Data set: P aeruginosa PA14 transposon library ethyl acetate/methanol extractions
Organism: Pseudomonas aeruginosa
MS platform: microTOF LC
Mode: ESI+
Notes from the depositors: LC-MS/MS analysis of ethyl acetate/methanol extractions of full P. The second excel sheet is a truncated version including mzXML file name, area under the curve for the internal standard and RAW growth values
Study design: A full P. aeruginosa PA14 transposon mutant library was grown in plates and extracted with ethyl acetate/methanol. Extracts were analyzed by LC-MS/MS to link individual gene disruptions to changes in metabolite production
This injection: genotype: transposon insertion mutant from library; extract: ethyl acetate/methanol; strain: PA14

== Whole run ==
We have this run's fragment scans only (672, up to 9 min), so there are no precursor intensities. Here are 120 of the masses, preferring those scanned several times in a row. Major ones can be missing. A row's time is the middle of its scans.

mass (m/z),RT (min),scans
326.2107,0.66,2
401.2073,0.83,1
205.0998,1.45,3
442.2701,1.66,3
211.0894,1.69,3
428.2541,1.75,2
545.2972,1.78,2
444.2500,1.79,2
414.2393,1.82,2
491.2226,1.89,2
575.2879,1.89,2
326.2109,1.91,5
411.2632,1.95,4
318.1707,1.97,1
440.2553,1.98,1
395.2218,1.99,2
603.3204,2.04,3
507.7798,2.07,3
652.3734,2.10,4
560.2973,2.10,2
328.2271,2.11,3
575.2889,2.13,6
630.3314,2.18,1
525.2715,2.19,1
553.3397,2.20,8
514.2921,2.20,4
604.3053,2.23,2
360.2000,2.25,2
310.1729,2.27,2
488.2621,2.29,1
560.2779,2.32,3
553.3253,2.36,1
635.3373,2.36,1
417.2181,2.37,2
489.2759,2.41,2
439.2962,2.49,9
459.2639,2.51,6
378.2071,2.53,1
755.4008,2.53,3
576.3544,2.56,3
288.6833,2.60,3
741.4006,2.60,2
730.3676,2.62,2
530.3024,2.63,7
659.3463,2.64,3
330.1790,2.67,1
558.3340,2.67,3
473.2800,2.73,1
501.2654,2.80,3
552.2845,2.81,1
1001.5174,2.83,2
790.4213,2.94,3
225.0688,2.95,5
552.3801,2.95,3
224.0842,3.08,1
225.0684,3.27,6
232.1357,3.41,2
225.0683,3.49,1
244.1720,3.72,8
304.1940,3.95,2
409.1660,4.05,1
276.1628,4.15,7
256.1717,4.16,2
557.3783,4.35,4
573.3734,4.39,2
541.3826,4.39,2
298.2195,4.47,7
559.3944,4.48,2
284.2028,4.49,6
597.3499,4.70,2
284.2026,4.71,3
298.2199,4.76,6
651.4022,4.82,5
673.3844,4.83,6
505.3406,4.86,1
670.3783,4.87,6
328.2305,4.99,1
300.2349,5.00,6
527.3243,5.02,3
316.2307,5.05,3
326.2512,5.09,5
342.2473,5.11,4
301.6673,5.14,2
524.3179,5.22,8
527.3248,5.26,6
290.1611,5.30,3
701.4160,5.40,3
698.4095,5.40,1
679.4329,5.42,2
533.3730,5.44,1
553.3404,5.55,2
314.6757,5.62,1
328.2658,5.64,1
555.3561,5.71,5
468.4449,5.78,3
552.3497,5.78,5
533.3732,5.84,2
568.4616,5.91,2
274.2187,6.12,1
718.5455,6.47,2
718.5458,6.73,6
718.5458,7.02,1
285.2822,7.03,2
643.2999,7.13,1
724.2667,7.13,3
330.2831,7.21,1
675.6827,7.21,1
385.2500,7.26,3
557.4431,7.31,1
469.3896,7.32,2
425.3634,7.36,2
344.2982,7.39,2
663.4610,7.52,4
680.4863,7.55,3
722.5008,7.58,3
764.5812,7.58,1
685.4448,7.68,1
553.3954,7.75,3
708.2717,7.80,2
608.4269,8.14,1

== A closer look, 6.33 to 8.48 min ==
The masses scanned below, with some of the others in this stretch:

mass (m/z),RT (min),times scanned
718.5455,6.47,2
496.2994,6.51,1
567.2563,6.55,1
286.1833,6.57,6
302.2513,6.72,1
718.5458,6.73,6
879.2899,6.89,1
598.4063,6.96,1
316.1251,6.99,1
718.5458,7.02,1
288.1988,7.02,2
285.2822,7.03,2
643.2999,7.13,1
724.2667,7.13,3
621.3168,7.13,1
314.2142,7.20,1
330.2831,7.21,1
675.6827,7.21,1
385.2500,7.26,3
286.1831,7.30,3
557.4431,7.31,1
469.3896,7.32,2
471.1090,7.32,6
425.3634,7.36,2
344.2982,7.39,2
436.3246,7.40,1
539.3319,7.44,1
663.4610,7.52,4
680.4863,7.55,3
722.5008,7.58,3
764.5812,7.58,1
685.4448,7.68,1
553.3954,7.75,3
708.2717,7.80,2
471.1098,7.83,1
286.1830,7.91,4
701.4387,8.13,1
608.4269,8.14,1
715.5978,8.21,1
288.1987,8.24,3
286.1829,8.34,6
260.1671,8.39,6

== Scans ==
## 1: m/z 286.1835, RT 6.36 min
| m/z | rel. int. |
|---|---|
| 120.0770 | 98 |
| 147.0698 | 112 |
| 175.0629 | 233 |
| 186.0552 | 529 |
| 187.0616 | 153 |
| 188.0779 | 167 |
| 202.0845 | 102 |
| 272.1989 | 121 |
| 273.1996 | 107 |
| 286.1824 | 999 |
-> Tentative composition C18H24NO2+. A better scan would help confirm this.

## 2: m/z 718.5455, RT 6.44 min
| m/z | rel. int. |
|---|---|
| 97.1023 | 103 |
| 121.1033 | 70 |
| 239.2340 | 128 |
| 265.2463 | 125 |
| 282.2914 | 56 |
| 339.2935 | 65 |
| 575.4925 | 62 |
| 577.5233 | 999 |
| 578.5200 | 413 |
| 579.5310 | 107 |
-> Tentative composition C39H77NO8P+. Estimated probability 0.74. Likely class: Glycerophospholipids.
Peaks:
- 577.5233: C37H69O4+ (loss of C2H8NO4P)
- 97.1023: C7H13+

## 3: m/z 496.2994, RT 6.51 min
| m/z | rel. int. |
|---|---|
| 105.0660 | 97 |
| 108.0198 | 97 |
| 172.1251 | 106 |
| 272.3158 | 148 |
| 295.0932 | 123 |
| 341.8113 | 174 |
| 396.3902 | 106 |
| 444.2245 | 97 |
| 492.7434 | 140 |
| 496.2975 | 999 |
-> Tentative composition C28H44NNaO3P+. This ion alone may not settle the call.

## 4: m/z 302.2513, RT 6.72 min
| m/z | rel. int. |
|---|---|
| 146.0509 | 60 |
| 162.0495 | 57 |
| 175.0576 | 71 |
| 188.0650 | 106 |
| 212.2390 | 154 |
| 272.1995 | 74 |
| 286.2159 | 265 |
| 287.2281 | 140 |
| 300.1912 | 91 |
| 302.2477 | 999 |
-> Tentative composition C20H32NO+. A better scan would help confirm this.

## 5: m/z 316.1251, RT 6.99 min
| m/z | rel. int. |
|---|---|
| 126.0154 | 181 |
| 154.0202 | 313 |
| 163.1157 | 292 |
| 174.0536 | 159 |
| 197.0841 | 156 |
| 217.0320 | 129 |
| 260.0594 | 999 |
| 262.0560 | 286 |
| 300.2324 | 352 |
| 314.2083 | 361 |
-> Tentative composition C17H19ClN3O+. A better scan would help confirm this.

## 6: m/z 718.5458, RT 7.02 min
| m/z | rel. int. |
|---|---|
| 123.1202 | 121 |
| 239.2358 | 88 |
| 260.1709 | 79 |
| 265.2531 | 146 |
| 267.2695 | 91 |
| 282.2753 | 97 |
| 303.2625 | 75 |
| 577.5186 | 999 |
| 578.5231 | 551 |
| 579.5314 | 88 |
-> Tentative composition C39H77NO8P+. Estimated probability 0.74.
Peaks:
- 578.5231: C33H73NO4P+ (loss of C6H4O4)
- 577.5186: C37H69O4+ (loss of C2H8NO4P)
- 267.2695: C18H35O+
- 265.2531: C18H33O+
- 239.2358: C16H31O+

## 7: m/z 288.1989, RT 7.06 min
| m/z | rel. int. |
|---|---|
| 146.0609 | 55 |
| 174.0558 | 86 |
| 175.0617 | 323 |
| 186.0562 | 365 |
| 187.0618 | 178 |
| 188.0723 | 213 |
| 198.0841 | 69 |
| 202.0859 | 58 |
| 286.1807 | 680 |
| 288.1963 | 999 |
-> Reads as calcium adduct ion (CaC17H30N+). Estimated probability 0.56.

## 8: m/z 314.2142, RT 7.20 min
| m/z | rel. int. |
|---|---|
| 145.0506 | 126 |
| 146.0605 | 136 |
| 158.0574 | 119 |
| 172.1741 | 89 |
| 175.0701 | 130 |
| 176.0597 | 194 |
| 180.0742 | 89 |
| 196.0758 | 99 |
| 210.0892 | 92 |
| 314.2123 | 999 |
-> Tentative composition C20H28NO2+. A better scan would help confirm this.

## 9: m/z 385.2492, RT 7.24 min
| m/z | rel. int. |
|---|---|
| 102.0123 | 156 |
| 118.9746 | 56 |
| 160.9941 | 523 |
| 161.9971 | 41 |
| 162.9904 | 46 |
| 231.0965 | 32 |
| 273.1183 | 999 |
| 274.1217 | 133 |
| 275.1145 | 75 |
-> Ion C19H37N4S2+, likely [M+H]+ of C19H36N4S2; structure open. Estimated probability 0.71.
Candidates for C19H36N4S2 [M+H]+, with the chance of each:
- 6-(dioctylamino)-1H-1,3,5-triazine-2,4-dithione, CCCCCCCCN(CCCCCCCC)c1nc(=S)[nH]c(=S)[nH]1: 0.10
- 6-[bis(2-ethylhexyl)amino]-1H-1,3,5-triazine-2,4-dithione, CCCCC(CC)CN(CC(CC)CCCC)c1nc(=S)[nH]c(=S)[nH]1: 0.06
- something else: 0.84
Peaks:
- 273.1183: C11H21N4S2+ (loss of C8H16)
- 118.9746: C2H3N2S2+

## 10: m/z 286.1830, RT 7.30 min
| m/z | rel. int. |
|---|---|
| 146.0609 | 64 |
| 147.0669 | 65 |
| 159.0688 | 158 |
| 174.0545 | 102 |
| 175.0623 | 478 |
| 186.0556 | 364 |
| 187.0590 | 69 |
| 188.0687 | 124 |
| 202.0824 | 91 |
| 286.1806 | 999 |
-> Tentative composition C18H24NO2+. Estimated probability 0.58.
Candidates for C18H23NO2 [M+H]+, with the chance of each:
- 1-hydroxy-2-(non-1-en-1-yl)quinolin-4-one, CCCCCCCC=Cc1cc(=O)c2ccccc2n1O: 0.24
- 1-hydroxy-2-[(E)-non-2-enyl]quinolin-4-one, CCCCCCC=CCc1cc(=O)c2ccccc2n1O: 0.05
- something else: 0.71
Peaks:
- 286.1806: C18H24NO2+ precursor
- 188.0687: C11H10NO2+ (loss of C7H14)
- 186.0556: C11H8NO2+ (loss of C7H16)
- 174.0545: C10H8NO2+ (loss of C8H16)
- 146.0609: C9H8NO+ (loss of C9H16O)

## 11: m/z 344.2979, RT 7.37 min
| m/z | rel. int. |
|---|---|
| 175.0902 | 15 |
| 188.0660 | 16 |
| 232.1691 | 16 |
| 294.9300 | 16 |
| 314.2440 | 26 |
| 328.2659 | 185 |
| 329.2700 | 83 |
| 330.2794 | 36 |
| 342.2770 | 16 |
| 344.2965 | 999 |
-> Tentative composition C23H38NO+. A better scan would help confirm this. Estimated probability 0.71.
Peaks:
- 344.2965: C23H38NO+ precursor
- 330.2794: C22H36NO+ (loss of CH2)
- 328.2659: C22H34NO+ (loss of CH4)
- 232.1691: C15H22NO+ (loss of C8H16)

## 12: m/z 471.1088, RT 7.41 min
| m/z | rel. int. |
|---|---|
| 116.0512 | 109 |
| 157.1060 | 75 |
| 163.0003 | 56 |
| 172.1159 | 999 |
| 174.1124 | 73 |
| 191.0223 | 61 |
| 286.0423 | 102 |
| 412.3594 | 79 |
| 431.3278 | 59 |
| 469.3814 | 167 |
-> Tentative composition C26H16N4NaO4+. This ion alone may not settle the call.

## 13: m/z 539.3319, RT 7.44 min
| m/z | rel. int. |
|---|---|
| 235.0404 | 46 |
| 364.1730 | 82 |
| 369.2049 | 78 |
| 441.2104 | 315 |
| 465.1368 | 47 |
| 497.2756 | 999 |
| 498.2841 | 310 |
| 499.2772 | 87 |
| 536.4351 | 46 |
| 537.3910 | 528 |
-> Tentative composition C31H49NaO4P+. This ion alone may not settle the call. Estimated probability 0.56.
Peaks:
- 497.2756: C28H43NaO4P+ (loss of C3H6)

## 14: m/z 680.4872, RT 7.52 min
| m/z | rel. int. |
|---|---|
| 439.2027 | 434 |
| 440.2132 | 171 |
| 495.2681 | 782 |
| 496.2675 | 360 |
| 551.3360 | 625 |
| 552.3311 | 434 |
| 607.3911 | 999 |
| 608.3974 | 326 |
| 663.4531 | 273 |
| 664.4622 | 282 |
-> Likely Tris(2,4-di-tert-butylphenyl)phosphate, CC(C)(C)c1ccc(OP(=O)(Oc2ccc(C(C)(C)C)cc2C(C)(C)C)Oc2ccc(C(C)(C)C)cc2C(C)(C)C)c(C(C)(C)C)c1 (C42H63O4P, [M+NH4]+). Estimated probability 0.78. Likely class: Organic phosphoric acids and derivatives.
Candidates for C42H63O4P [M+NH4]+, with the chance of each:
- Tris(2,4-di-tert-butylphenyl)phosphate, CC(C)(C)c1ccc(OP(=O)(Oc2ccc(C(C)(C)C)cc2C(C)(C)C)Oc2ccc(C(C)(C)C)cc2C(C)(C)C)c(C(C)(C)C)c1: 0.78
- something else: 0.22
Peaks:
- 663.4531: C42H64O4P+ (loss of NH3)
- 607.3911: C38H56O4P+ (loss of C4H11N)
- 495.2681: C30H40O4P+ (loss of C12H27N)
- 439.2027: C26H32O4P+

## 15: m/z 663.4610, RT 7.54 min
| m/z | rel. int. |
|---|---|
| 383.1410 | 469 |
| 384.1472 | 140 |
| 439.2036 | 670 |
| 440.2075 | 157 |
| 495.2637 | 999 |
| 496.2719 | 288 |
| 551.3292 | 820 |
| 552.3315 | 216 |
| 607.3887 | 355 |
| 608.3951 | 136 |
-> Appears at about the same time as scan 14, and the two masses fit one molecule, C42H63O4P, as [M+NH4]+ there and [M+H]+ here. The ion is then C42H64O4P+.
Candidates for C42H63O4P [M+H]+, with the chance of each:
- Tris(2,4-di-tert-butylphenyl)phosphate, CC(C)(C)c1ccc(OP(=O)(Oc2ccc(C(C)(C)C)cc2C(C)(C)C)Oc2ccc(C(C)(C)C)cc2C(C)(C)C)c(C(C)(C)C)c1: 0.19
- tris(2,5-ditert-butylphenyl) phosphate, CC(C)(C)c1ccc(C(C)(C)C)c(OP(=O)(Oc2cc(C(C)(C)C)ccc2C(C)(C)C)Oc2cc(C(C)(C)C)ccc2C(C)(C)C)c1: 0.03
- something else: 0.78
Peaks:
- 607.3887: C38H56O4P+ (loss of C4H8)
- 551.3292: C34H48O4P+ (loss of C8H16)
- 495.2637: C30H40O4P+ (loss of C12H24)
- 439.2036: C26H32O4P+
- 383.1410: C22H24O4P+

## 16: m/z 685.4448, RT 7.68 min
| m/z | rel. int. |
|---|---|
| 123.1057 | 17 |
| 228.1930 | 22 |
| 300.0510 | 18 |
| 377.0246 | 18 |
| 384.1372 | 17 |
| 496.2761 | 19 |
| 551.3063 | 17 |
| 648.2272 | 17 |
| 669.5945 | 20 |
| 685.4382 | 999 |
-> Tentative composition C42H63NaO4P+. This ion alone may not settle the call.

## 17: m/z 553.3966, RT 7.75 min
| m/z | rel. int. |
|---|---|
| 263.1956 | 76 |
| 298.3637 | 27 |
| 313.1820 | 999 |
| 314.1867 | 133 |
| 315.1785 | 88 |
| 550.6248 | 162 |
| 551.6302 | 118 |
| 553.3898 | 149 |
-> Tentative composition C30H58NaO5S+. Estimated probability 0.71.
Candidates for C30H58O5S [M+Na]+, with the chance of each:
- Didodecyl 3,3'-sulphinylbispropionate, CCCCCCCCCCCCOC(=O)CC[S+]([O-])CCC(=O)OCCCCCCCCCCCC: 0.37
- something else: 0.63
Peaks:
- 553.3898: C30H58NaO5S+ precursor
- 263.1956: C15H28NaO2+

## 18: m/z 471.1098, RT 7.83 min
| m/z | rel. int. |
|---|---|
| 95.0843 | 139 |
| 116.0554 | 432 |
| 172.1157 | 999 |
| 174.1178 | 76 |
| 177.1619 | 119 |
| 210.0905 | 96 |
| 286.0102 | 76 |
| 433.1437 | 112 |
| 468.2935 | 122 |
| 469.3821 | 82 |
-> Tentative composition C26H16N4NaO4+. This ion alone may not settle the call.

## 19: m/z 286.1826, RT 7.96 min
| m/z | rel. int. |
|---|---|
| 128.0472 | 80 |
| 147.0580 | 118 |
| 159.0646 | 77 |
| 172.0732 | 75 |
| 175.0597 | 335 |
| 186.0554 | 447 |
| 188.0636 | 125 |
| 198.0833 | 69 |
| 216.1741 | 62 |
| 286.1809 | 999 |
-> Tentative composition C18H24NO2+. A better scan would help confirm this.

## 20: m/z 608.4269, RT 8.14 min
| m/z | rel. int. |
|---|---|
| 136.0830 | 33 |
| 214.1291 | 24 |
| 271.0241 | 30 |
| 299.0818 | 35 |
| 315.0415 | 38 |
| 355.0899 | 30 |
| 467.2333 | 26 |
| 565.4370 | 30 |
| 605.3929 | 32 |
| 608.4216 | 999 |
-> Tentative composition C36H60NNaO3P+. This ion alone may not settle the call.

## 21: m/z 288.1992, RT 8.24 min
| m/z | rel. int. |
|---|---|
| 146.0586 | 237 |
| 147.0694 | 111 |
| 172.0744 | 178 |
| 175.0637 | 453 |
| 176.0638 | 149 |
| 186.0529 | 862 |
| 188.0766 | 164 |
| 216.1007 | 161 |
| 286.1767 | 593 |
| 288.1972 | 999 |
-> The ion is C18H26NO2+.

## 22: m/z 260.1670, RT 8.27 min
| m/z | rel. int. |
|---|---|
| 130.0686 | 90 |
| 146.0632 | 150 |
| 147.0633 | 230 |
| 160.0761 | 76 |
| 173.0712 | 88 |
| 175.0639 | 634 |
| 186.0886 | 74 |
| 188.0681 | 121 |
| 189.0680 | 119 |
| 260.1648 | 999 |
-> Tentatively 2-heptyl-3-hydroxy-4(1H)-Quinolone, CCCCCCCc1nc2ccccc2c(O)c1O (C16H21NO2, [M+H]+).

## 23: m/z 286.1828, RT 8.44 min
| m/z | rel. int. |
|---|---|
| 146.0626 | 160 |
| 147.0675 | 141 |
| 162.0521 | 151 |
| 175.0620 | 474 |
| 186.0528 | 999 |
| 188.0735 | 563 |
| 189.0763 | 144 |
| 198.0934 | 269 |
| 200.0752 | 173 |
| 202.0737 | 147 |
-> Tentative composition C18H24NO2+. Estimated probability 0.55.
Candidates for C18H23NO2 [M+H]+, with the chance of each:
- 1-hydroxy-2-(non-1-en-1-yl)quinolin-4-one, CCCCCCCC=Cc1cc(=O)c2ccccc2n1O: 0.22
- 1-hydroxy-2-[(E)-non-2-enyl]quinolin-4-one, CCCCCCC=CCc1cc(=O)c2ccccc2n1O: 0.04
- something else: 0.74
Peaks:
- 198.0934: C13H12NO+ (loss of C5H12O)
- 186.0528: C11H8NO2+ (loss of C7H16)

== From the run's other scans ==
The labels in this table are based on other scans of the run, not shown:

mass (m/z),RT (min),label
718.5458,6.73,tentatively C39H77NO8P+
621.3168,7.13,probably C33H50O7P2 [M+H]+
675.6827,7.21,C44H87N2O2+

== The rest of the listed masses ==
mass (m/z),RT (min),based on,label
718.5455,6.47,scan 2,tentatively C39H77NO8P+
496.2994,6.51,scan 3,tentatively C28H44NNaO3P+
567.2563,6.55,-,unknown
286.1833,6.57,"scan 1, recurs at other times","tentatively C18H24NO2+ (perhaps background, or a peak's tail)"
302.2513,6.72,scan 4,tentatively C20H32NO+
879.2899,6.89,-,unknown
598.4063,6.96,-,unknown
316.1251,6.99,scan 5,tentatively C17H19ClN3O+
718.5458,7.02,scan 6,tentatively C39H77NO8P+
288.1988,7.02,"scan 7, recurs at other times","probably a calcium adduct ion (perhaps background, or a peak's tail)"
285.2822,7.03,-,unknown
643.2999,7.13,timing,probably [M+Na]+ of the molecule that gives 621.3168 (C33H50O7P2)
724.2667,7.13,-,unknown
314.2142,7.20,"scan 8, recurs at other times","tentatively C20H28NO2+ (perhaps background, or a peak's tail)"
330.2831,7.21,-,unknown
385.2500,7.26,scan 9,probably C19H36N4S2 [M+H]+
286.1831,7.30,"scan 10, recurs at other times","tentatively C18H24NO2+ (perhaps background, or a peak's tail)"
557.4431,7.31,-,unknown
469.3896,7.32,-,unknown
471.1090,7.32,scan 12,tentatively C26H16N4NaO4+
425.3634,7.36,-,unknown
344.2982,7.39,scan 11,tentatively C23H38NO+
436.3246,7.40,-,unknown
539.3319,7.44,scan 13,tentatively C31H49NaO4P+
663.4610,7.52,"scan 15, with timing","probably [M+H]+ of the molecule that gives 680.4863 (likely Tris(2,4-di-tert-butylphenyl)phosphate), usually a lab contaminant"
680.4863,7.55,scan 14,"likely Tris(2,4-di-tert-butylphenyl)phosphate, C42H63O4P [M+NH4]+, usually a lab contaminant"
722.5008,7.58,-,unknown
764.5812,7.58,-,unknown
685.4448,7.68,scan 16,tentatively C42H63NaO4P+
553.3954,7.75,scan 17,tentatively C30H58NaO5S+
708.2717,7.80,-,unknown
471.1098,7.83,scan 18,tentatively C26H16N4NaO4+
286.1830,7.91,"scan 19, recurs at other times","tentatively C18H24NO2+ (perhaps background, or a peak's tail)"
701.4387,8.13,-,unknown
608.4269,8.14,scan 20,tentatively C36H60NNaO3P+
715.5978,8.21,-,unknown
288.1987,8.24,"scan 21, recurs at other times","probably C18H26NO2+ (perhaps background, or a peak's tail)"
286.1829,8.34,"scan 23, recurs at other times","tentatively C18H24NO2+ (perhaps background, or a peak's tail)"
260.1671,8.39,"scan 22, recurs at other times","tentatively 2-heptyl-3-hydroxy-4(1H)-Quinolone, C16H21NO2 [M+H]+ (perhaps background, or a peak's tail)"

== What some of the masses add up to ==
- At 7.13 min, 2 masses probably come from one molecule, C33H50O7P2: 621.3168 [M+H]+ and 643.2999 [M+Na]+.
- At 7.55 min, 2 masses probably come from one molecule, likely Tris(2,4-di-tert-butylphenyl)phosphate (C42H63O4P), usually a lab contaminant: 680.4863 [M+NH4]+ and 663.4610 [M+H]+.